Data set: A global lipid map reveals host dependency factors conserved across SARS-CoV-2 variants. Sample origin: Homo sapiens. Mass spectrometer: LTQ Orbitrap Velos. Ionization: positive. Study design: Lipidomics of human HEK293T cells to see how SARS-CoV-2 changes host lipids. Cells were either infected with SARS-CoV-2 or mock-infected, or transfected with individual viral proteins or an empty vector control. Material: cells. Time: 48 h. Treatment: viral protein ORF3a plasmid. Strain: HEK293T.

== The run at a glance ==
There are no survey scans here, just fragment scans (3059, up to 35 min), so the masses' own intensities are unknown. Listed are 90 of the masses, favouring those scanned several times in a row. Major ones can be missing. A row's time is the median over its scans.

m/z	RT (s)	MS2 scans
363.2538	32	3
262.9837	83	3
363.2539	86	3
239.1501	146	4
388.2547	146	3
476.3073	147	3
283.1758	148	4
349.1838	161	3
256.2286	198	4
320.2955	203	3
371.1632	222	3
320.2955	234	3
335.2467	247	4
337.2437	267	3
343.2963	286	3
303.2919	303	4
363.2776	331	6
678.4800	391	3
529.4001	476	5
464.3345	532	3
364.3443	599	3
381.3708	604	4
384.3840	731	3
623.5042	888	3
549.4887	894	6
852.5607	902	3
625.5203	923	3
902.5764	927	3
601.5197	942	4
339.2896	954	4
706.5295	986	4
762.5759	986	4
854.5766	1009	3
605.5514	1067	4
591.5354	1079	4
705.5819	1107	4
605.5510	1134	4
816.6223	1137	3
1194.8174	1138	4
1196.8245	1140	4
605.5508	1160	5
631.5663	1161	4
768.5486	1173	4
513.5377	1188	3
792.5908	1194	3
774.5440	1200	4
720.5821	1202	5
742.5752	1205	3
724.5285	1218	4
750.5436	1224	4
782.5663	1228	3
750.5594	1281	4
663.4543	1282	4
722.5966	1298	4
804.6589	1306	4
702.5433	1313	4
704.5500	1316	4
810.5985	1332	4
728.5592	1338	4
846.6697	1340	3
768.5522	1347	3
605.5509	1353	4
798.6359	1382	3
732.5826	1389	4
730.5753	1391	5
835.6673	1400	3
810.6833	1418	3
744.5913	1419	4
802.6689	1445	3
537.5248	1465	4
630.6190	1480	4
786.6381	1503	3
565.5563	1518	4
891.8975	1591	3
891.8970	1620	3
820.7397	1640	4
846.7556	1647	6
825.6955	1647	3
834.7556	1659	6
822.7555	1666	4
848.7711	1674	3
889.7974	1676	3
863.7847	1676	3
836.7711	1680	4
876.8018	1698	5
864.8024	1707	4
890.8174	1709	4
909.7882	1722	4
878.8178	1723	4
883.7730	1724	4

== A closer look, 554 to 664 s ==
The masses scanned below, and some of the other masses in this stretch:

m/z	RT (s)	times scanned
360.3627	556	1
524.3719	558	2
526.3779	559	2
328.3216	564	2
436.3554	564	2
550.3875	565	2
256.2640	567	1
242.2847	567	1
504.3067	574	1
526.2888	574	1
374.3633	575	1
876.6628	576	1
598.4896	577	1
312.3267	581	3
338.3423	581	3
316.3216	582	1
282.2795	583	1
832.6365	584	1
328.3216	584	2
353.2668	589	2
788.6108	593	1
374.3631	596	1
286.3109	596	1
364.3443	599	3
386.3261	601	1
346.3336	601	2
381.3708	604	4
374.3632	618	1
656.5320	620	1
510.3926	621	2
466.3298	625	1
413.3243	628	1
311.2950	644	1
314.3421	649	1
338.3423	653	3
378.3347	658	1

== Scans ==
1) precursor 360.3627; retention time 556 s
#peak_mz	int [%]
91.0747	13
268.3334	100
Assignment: Best ion formula, uncertain: C25H46N+. Much of the strong signal is not assigned to this ion.

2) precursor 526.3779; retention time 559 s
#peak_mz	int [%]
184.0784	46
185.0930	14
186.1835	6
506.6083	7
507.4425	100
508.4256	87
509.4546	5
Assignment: Best ion formula, uncertain: C26H55NO7P+. What was isolated is the M+2 isotope of that ion.

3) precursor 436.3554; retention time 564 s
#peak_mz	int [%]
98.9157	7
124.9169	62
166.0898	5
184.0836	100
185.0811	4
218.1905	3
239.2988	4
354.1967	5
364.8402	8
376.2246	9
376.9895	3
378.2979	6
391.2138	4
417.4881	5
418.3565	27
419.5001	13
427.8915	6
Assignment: Best ion formula, uncertain: C23H51NO4P+. This scan alone may not settle the call. Much of the strong signal is not assigned to this ion.

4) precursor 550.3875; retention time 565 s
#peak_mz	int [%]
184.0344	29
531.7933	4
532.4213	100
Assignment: Best ion formula, uncertain: C28H57NO7P+. This scan alone may not settle the call. Much of the strong signal is not assigned to this ion.

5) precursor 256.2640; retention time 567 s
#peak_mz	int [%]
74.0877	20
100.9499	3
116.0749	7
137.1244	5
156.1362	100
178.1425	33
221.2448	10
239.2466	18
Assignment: Best ion formula, uncertain: C16H34NO+. This scan alone may not settle the call. Much of the strong signal is not assigned to this ion.

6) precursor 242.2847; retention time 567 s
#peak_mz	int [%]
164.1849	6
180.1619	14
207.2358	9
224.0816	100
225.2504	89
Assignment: Composition C16H36N+; not identified further. Much of the strong signal is not assigned to this ion.

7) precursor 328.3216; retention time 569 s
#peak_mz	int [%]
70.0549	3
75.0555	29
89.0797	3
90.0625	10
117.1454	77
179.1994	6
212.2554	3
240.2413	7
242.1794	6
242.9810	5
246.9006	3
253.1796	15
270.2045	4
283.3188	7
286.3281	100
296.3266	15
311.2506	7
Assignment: Best ion formula, uncertain: C20H42NO2+. Much of the strong signal is not assigned to this ion.

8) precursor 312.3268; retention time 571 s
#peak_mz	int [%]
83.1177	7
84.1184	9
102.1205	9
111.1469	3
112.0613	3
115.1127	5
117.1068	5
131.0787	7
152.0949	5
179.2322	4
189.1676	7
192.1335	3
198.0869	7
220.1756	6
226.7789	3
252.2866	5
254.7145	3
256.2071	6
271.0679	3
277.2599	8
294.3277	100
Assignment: Best ion formula, uncertain: C20H42NO+. This scan alone may not settle the call. Much of the strong signal is not assigned to this ion.

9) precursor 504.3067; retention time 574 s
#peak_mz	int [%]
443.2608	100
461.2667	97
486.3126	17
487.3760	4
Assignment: Best ion formula, uncertain: C23H48NNaO7P+. Much of the strong signal is not assigned to this ion.

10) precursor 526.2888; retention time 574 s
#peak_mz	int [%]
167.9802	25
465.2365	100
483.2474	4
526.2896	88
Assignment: Formula candidates: C27H41N3NaO6+ 0.12.

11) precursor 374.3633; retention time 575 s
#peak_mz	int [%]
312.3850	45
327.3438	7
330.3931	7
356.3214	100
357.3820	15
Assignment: Best ion formula, uncertain: C22H48NO3+. This ion alone may not settle the call. Much of the strong signal is not assigned to this ion.

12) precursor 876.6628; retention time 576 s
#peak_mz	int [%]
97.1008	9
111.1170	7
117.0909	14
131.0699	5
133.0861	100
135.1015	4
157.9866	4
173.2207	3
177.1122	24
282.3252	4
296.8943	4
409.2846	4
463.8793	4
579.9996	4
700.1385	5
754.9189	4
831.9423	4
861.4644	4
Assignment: Ion C44H94NO15+, likely [M+NH4]+ of C44H90O15; structure open. Likely class: Organooxygen compounds.
Peaks:
- 97.1008 C7H13+
- 111.1170 C8H15+
- 117.0909 C6H13O2+
- 131.0699 C6H11O3+
- 133.0861 C6H13O3+
- 177.1122 C8H17O4+
Possible structures for C44H90O15 [M+NH4]+ (probability):
- 0.48 CCCCCCCCCCCCCCCCOCCOCCOCCOCCOCCOCCOCCOCCOCCOCCOCCOCCOCCOCCO
- 0.52 other

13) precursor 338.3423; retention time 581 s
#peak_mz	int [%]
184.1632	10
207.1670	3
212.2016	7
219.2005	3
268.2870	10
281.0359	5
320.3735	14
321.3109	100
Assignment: Best ion formula, uncertain: C22H44NO+. This scan alone may not settle the call.

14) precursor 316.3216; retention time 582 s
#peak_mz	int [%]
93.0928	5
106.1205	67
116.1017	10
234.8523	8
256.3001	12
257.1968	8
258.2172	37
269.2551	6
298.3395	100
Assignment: Best ion formula, uncertain: C19H42NO2+. Much of the strong signal is not assigned to this ion.

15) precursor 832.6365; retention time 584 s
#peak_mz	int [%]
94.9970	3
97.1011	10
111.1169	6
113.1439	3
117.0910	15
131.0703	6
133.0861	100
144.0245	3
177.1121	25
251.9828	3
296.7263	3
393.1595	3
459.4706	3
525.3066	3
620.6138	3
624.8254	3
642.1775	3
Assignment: [M+NH4]+ of C42H86O14; a weak lead is CCCCCCCCCCCCCCCCOCCOCCOCCOCCOCCOCCOCCOCCOCCOCCOCCOCCOCCO or something close to it. Likely class: Organooxygen compounds.
Peaks:
- 97.1011 C7H13+
- 111.1169 C8H15+
- 117.0910 C6H13O2+
- 131.0703 C6H11O3+
- 133.0861 C6H13O3+
- 177.1121 C8H17O4+

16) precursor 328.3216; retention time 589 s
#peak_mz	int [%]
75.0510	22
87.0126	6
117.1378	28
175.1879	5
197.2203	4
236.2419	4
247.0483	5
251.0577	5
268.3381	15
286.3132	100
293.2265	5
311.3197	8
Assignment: Best ion formula, uncertain: C20H42NO2+.

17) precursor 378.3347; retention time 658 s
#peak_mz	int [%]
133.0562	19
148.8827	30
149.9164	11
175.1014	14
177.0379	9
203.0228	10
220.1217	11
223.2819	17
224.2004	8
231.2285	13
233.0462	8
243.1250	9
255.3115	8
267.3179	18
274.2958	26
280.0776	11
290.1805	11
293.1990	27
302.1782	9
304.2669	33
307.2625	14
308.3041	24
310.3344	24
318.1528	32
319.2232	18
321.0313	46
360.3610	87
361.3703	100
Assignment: Best ion formula, uncertain: C22H45NNaO2+. This ion alone may not settle the call. Much of the strong signal is not assigned to this ion.

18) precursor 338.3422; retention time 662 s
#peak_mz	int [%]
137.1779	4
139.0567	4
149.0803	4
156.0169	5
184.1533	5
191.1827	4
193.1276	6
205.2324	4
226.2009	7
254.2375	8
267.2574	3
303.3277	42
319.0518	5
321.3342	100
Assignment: Best ion formula, uncertain: C22H44NO+. This scan alone may not settle the call. Much of the strong signal is not assigned to this ion.

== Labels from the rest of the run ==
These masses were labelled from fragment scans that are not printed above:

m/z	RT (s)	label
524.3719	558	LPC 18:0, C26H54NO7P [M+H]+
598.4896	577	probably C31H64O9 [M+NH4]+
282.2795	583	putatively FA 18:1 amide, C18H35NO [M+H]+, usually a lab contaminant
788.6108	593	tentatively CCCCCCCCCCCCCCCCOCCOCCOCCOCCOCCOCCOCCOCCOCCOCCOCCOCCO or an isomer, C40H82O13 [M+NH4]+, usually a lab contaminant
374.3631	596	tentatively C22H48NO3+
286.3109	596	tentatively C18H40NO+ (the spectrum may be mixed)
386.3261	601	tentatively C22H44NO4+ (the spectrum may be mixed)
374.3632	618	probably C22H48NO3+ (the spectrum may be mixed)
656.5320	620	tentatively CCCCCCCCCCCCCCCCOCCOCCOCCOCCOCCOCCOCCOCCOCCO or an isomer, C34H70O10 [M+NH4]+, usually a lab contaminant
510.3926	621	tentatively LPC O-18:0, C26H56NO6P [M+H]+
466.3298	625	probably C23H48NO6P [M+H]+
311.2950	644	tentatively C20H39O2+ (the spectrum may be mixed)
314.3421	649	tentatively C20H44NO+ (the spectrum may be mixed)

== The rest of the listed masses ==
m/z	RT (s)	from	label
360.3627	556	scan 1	tentatively C25H46N+ (the spectrum may be mixed)
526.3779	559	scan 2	perhaps an isotope peak of C26H55NO7P+
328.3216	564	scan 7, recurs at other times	tentatively C20H42NO2+ (the spectrum may be mixed) (perhaps background, or a peak's tail)
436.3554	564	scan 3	tentatively C23H51NO4P+ (the spectrum may be mixed)
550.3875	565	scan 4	tentatively C28H57NO7P+ (the spectrum may be mixed)
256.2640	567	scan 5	tentatively C16H34NO+ (the spectrum may be mixed)
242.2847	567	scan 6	probably C16H36N+ (the spectrum may be mixed)
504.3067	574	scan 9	tentatively C23H48NNaO7P+ (the spectrum may be mixed)
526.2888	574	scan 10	unknown
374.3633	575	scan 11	tentatively C22H48NO3+ (the spectrum may be mixed)
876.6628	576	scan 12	probably C44H90O15 [M+NH4]+
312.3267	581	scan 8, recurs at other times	tentatively C20H42NO+ (the spectrum may be mixed) (perhaps background, or a peak's tail)
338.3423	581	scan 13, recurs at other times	tentatively C22H44NO+ (perhaps background, or a peak's tail)
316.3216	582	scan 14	tentatively C19H42NO2+ (the spectrum may be mixed)
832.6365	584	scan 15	tentatively CCCCCCCCCCCCCCCCOCCOCCOCCOCCOCCOCCOCCOCCOCCOCCOCCOCCOCCO or an isomer, C42H86O14 [M+NH4]+, usually a lab contaminant
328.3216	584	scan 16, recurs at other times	tentatively C20H42NO2+ (perhaps background, or a peak's tail)
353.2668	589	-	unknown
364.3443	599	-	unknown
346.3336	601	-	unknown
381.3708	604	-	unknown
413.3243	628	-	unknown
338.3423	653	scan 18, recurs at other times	tentatively C22H44NO+ (the spectrum may be mixed) (perhaps background, or a peak's tail)
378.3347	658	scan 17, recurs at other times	tentatively C22H45NNaO2+ (the spectrum may be mixed) (perhaps background, or a peak's tail)